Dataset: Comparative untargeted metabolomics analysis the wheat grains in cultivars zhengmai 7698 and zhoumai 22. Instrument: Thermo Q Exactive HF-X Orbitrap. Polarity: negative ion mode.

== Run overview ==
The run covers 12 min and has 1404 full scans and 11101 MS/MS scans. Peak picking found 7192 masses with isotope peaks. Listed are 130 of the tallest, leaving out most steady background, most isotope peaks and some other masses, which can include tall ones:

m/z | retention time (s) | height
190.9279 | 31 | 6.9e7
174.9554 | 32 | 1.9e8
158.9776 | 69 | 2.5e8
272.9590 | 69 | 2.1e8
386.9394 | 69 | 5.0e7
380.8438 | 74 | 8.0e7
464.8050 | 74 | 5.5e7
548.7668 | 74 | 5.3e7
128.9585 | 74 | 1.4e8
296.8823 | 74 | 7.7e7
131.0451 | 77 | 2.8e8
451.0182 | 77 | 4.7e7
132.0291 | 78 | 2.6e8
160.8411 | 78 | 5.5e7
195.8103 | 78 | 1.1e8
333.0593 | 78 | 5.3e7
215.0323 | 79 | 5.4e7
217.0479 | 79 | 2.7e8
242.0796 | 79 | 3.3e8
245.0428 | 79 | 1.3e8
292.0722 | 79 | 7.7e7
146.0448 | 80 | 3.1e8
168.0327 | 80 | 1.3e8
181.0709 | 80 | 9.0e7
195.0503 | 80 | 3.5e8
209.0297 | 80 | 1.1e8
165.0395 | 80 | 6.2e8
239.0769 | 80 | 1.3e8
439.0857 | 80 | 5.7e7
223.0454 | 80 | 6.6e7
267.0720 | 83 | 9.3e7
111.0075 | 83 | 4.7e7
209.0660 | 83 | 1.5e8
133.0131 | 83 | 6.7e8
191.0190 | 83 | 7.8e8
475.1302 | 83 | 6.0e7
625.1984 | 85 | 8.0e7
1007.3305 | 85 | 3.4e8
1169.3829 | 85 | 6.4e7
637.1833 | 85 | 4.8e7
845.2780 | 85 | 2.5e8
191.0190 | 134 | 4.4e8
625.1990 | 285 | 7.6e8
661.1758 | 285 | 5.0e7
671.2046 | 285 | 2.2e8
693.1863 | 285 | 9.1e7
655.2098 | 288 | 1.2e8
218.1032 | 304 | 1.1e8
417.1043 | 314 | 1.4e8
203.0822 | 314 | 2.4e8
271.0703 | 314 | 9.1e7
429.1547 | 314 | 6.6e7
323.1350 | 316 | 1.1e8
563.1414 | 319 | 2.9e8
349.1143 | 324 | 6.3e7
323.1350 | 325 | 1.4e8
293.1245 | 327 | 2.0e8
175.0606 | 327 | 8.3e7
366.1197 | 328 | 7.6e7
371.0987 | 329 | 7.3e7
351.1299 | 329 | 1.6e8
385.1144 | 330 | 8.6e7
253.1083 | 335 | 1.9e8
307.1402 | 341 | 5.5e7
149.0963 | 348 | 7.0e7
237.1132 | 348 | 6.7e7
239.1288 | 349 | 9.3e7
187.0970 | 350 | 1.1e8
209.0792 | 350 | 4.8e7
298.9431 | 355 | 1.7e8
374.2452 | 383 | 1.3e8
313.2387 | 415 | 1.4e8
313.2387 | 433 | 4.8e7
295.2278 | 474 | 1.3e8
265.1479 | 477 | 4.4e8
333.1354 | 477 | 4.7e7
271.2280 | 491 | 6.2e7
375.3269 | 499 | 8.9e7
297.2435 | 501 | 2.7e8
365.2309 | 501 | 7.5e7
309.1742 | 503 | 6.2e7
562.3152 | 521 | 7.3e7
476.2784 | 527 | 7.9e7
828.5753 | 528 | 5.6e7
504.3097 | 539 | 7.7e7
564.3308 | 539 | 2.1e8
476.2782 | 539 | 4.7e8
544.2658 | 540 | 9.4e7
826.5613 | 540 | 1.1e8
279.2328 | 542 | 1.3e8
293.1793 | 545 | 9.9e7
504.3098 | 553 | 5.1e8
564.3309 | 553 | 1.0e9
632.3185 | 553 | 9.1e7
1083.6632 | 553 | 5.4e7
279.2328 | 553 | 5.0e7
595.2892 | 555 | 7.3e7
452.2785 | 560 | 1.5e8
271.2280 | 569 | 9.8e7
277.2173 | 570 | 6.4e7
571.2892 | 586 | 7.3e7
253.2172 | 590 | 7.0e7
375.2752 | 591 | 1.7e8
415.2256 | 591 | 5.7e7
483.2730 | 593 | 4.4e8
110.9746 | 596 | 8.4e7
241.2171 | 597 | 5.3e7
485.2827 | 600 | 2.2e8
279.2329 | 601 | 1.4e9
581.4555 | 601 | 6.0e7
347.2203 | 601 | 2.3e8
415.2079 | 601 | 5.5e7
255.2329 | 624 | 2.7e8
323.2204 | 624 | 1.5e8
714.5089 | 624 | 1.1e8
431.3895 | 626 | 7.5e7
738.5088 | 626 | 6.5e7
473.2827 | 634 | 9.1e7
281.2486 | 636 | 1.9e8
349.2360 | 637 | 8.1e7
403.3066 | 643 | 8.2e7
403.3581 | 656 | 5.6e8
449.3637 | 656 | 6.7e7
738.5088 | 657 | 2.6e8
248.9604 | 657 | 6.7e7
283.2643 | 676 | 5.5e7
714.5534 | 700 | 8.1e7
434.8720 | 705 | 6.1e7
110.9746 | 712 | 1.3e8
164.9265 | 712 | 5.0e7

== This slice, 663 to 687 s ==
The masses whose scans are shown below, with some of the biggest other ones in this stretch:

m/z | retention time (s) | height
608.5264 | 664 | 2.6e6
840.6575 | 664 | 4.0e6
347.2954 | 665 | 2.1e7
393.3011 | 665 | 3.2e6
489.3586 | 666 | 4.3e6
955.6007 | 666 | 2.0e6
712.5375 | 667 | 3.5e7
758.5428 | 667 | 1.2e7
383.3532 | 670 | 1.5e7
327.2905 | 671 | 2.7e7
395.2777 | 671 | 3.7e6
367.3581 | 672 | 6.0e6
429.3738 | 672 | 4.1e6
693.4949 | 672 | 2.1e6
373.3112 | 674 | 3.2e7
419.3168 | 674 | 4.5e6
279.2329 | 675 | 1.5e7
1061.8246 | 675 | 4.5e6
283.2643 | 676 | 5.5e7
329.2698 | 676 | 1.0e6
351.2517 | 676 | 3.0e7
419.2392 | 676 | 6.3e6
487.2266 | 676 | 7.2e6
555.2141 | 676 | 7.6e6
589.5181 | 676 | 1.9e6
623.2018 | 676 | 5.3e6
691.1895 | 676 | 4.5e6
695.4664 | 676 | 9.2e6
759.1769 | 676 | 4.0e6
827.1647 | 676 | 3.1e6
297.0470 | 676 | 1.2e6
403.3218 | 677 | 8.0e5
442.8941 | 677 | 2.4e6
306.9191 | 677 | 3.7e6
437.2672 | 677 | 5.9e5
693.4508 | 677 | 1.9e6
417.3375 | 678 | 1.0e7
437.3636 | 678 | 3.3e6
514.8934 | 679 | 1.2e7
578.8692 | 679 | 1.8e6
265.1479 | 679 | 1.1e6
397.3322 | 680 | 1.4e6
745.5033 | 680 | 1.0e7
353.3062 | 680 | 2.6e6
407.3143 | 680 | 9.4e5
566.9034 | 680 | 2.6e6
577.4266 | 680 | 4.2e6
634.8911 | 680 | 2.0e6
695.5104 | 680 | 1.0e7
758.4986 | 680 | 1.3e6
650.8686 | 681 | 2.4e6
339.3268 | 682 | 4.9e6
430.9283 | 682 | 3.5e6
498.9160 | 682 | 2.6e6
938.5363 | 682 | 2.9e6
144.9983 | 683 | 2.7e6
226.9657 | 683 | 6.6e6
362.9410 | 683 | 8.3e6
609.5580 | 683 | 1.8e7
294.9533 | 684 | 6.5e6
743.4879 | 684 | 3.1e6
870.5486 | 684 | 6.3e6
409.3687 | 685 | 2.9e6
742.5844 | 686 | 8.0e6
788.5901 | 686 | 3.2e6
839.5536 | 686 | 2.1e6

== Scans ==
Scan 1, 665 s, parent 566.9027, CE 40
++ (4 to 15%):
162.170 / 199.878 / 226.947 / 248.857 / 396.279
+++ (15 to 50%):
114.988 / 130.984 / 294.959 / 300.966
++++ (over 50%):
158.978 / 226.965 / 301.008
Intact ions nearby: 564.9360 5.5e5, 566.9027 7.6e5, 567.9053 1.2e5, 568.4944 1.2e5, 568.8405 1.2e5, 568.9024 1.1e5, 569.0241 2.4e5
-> Likely inorganic or metal-containing ion. Estimated probability 0.80.

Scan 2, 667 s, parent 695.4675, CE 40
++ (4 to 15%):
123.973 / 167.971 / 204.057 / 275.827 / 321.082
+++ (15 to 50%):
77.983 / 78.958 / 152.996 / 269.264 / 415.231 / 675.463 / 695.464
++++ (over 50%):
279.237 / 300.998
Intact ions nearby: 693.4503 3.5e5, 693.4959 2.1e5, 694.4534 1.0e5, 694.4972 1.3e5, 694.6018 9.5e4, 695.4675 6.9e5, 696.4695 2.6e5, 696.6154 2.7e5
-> Composition C39H68O8P-; not identified further.

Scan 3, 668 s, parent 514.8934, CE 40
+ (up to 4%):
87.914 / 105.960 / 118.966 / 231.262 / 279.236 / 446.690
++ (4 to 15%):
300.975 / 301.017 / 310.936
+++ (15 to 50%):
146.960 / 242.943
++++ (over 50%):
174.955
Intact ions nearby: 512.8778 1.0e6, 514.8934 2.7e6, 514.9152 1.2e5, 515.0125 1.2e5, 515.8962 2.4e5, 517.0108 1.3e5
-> Likely inorganic or metal-containing ion. This scan alone may not settle the call. Estimated probability 0.78.

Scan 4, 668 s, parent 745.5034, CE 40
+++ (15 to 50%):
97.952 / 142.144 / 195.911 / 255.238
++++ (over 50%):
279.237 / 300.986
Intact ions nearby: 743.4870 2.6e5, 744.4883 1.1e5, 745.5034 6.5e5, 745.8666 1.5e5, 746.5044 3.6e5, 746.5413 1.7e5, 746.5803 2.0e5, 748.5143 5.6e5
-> Composition C40H74O10P-; not identified further. This scan alone may not settle the call. Much of the strong signal is not assigned to this ion.

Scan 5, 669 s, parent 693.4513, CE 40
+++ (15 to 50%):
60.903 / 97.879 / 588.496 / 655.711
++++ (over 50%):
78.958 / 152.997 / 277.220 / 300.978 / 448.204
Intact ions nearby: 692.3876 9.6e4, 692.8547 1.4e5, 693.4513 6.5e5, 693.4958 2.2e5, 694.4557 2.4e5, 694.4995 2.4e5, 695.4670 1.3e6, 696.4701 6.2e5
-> Best ion formula, uncertain: C39H66O8P-. This scan alone may not settle the call. Much of the strong signal is not assigned to this ion.

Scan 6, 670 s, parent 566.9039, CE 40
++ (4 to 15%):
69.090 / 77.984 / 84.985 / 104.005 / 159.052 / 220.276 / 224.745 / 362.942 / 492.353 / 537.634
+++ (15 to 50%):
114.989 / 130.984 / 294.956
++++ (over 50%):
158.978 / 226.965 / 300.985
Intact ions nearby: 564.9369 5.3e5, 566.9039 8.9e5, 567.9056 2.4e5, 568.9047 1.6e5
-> Likely inorganic or metal-containing ion. Estimated probability 0.80.

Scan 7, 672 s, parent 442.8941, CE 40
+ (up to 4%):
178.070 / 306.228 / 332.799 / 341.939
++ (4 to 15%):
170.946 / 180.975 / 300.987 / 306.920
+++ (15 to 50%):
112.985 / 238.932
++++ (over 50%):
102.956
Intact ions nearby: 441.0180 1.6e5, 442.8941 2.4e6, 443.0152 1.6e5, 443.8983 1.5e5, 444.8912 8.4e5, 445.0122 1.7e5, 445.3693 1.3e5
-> Likely inorganic or metal-containing ion. Estimated probability 0.80.

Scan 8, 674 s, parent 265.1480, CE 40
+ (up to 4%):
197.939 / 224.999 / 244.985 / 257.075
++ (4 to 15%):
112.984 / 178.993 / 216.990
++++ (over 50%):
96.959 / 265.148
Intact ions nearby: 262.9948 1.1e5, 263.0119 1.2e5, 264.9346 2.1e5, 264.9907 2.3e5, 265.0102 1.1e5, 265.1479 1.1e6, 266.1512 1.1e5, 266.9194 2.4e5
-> Formula candidates: C12H25O4S-, score 0.27. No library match.

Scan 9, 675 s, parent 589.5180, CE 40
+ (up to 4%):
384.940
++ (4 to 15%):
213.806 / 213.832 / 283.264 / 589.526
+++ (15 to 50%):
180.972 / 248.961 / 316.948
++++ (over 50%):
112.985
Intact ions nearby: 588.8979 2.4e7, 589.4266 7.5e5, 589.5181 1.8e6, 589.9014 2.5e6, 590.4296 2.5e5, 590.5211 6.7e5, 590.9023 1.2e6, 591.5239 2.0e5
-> Likely inorganic or metal-containing ion. Estimated probability 0.80. The spectrum may be mixed.

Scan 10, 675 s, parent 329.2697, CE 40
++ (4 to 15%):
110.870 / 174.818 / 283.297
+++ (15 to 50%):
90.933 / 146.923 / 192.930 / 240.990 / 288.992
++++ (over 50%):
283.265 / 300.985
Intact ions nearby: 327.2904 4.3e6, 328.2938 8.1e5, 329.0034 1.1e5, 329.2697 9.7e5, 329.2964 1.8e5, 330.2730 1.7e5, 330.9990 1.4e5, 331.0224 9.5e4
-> Best ion formula, uncertain: C19H37O4-. Much of the strong signal is not assigned to this ion.

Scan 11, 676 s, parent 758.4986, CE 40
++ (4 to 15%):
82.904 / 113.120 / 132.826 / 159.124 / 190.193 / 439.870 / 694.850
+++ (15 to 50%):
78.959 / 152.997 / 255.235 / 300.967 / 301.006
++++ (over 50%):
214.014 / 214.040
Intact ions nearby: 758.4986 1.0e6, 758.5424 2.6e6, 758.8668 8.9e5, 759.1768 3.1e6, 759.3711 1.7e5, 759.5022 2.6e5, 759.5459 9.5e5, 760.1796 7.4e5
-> Likely formula C39H72NO8P ([M+HCOO]-, ion C40H73NO10P-). The spectrum may be mixed.

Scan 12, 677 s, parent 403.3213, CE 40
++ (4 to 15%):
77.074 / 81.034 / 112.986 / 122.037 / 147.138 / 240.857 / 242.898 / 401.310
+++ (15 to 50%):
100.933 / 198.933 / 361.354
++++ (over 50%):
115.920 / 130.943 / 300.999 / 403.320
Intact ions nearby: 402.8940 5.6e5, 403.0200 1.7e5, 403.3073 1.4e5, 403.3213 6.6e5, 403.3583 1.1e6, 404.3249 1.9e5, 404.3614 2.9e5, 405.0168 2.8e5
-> Formula: undetermined. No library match. The spectrum may be mixed.

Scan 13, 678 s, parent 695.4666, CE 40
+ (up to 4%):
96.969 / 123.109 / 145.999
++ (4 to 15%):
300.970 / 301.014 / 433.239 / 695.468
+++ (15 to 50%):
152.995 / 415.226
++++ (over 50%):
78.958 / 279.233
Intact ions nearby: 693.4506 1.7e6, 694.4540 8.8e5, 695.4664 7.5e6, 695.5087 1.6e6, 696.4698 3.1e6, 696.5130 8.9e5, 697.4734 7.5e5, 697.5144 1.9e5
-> Composition C39H68O8P-; not identified further. This scan alone may not settle the call.

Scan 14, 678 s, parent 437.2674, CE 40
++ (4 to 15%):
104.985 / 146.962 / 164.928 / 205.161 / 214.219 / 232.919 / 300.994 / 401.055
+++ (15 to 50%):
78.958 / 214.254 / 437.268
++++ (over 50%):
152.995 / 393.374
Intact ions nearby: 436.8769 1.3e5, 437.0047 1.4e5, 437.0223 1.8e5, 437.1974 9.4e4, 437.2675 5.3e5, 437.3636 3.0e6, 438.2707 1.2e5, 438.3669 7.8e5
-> Composition C21H42O7P-; not identified further. The spectrum may be mixed.

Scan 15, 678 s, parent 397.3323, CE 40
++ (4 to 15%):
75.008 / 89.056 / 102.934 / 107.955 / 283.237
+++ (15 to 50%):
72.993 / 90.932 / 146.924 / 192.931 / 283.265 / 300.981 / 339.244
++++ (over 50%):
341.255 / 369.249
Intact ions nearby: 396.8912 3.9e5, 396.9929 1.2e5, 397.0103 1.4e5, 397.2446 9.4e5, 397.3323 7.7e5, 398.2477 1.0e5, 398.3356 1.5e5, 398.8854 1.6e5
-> Formula: undetermined. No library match. The spectrum may be mixed.

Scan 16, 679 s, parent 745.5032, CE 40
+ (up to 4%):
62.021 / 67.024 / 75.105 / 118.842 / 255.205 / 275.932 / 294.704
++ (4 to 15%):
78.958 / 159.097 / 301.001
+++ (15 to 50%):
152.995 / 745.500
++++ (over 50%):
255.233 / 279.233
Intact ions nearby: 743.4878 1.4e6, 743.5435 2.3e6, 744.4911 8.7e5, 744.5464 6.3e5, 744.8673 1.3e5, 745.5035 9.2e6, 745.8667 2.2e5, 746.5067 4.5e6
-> Composition C40H74O10P-; not identified further. This scan alone may not settle the call.

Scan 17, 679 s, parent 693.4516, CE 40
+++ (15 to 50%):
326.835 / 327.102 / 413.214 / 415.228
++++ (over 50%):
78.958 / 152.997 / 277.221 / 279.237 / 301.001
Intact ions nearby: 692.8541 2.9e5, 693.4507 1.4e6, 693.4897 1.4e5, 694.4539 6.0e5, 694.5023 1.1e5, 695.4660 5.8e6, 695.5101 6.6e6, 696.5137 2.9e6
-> Best ion formula, uncertain: C39H66O8P-.

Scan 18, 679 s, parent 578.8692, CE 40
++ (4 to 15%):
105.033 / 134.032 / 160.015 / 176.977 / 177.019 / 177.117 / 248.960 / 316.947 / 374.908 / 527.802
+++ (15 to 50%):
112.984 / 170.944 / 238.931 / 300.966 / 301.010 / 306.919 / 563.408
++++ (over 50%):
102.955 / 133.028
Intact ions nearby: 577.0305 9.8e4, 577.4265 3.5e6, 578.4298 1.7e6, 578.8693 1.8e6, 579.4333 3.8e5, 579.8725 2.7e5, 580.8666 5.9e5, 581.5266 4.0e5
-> Likely inorganic or metal-containing ion. Estimated probability 0.80. The spectrum may be mixed.

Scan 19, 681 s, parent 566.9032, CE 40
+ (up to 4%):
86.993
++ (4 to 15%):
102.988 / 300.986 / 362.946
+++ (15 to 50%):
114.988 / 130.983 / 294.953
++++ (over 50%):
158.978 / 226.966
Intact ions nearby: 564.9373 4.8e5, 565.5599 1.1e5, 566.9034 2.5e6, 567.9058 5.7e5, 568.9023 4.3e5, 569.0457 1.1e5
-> Likely inorganic or metal-containing ion. Estimated probability 0.80.

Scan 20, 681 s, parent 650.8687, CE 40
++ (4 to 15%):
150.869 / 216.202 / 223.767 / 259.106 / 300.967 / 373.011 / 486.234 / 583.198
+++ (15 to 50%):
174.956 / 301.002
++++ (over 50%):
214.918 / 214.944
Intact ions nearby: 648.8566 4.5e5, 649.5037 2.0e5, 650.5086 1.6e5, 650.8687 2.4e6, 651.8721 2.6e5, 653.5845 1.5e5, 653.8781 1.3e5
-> Likely inorganic or metal-containing ion. This scan alone may not settle the call. Estimated probability 0.78.

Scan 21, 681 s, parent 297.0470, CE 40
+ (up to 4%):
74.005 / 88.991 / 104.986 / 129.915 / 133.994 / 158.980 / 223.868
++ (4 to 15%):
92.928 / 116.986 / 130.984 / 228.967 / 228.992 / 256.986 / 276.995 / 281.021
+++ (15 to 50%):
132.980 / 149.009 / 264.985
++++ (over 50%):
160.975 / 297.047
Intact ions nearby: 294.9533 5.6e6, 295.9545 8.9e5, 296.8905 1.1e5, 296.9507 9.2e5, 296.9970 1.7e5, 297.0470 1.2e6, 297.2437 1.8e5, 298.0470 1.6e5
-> Likely inorganic or metal-containing ion. This scan alone may not settle the call. Estimated probability 0.78. The spectrum may be mixed.

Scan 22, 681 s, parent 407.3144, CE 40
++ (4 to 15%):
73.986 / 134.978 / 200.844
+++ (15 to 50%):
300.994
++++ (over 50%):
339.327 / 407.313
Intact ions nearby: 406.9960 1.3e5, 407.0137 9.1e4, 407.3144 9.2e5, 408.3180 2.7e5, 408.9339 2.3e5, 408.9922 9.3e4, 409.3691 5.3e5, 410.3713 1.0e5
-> Best ion formula, uncertain: C23H44NaO4-. This ion alone may not settle the call.

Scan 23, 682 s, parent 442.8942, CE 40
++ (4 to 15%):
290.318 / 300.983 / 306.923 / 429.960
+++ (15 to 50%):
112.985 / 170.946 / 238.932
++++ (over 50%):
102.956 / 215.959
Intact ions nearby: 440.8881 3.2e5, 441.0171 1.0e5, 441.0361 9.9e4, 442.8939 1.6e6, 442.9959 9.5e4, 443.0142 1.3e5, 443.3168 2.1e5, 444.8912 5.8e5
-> Likely inorganic or metal-containing ion. Estimated probability 0.80.

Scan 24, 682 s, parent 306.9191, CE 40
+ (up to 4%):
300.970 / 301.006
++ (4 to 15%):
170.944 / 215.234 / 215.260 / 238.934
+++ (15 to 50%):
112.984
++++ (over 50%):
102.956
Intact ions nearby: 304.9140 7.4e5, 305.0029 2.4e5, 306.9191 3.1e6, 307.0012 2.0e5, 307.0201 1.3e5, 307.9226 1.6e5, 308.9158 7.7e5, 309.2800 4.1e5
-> Likely inorganic or metal-containing ion. Estimated probability 0.80.

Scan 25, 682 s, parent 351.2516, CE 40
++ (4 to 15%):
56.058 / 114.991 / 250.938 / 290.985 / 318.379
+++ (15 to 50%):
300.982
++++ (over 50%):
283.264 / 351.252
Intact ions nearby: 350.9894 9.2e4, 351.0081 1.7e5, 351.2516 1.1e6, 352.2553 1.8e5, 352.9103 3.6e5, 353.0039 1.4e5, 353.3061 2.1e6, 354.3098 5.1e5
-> Best ion formula, uncertain: C21H35O4-.

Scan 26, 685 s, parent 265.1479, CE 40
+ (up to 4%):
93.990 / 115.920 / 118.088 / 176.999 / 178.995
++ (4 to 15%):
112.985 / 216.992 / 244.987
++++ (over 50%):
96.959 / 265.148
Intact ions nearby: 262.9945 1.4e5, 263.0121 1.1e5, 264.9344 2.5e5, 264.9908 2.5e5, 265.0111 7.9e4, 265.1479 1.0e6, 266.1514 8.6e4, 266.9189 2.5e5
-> Formula candidates: C12H25O4S-, score 0.18. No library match.

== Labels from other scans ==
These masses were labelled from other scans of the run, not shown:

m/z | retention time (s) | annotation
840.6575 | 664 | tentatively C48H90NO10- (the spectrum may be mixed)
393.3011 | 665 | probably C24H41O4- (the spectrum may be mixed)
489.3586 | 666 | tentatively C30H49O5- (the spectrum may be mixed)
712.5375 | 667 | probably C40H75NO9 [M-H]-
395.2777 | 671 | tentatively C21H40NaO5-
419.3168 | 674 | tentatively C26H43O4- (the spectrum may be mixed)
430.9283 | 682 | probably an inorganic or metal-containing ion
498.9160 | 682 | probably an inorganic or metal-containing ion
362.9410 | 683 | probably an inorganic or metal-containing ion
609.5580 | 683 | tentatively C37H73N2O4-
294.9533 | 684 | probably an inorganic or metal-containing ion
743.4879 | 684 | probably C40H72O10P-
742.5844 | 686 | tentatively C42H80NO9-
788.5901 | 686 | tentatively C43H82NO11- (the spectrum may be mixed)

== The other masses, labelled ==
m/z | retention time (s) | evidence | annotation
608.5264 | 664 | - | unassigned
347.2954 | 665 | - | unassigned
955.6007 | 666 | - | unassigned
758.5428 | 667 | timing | probably [M+HCOO]- of the molecule that gives 712.5375 (C40H75NO9)
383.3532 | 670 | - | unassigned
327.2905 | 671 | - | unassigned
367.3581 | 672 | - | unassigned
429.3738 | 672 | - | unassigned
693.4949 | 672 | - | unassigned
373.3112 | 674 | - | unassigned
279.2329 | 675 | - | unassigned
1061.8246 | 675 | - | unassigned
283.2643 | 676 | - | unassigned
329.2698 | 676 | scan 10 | tentatively C19H37O4- (the spectrum may be mixed)
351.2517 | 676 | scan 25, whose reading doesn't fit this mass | unassigned
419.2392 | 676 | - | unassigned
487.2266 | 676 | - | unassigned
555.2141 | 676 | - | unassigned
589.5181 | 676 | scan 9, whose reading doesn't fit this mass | unassigned
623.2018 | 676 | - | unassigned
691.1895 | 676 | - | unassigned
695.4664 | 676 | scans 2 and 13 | probably C39H68O8P-
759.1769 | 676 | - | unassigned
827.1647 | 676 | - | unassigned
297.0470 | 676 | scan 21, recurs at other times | probably an inorganic or metal-containing ion (perhaps background, or a peak's tail)
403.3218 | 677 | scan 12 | unassigned
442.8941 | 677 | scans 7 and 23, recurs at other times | probably an inorganic or metal-containing ion (perhaps background, or a peak's tail)
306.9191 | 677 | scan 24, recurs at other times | probably an inorganic or metal-containing ion (perhaps background, or a peak's tail)
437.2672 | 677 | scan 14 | probably C21H42O7P- (the spectrum may be mixed)
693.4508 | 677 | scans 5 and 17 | tentatively C39H66O8P- (the spectrum may be mixed)
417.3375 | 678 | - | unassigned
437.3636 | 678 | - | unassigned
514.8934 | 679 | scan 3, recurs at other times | probably an inorganic or metal-containing ion (perhaps background, or a peak's tail)
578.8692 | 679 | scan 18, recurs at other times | probably an inorganic or metal-containing ion (perhaps background, or a peak's tail)
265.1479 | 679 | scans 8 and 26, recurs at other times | unassigned (perhaps background, or a peak's tail)
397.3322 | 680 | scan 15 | unassigned
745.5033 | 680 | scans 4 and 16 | probably C40H74O10P- (the spectrum may be mixed)
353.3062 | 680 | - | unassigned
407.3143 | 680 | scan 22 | tentatively C23H44NaO4-
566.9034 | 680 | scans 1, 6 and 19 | probably an inorganic or metal-containing ion
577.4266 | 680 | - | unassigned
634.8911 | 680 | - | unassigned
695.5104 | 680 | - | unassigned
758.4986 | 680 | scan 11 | probably C39H72NO8P [M+HCOO]- (the spectrum may be mixed)
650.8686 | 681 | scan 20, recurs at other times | probably an inorganic or metal-containing ion (perhaps background, or a peak's tail)
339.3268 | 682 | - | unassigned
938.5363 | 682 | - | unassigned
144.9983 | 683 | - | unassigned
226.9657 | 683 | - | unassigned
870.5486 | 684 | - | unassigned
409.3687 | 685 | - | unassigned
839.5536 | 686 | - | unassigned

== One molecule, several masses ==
- At 667 s, 2 masses probably come from one molecule, C40H75NO9: 712.5375 [M-H]- and 758.5428 [M+HCOO]-.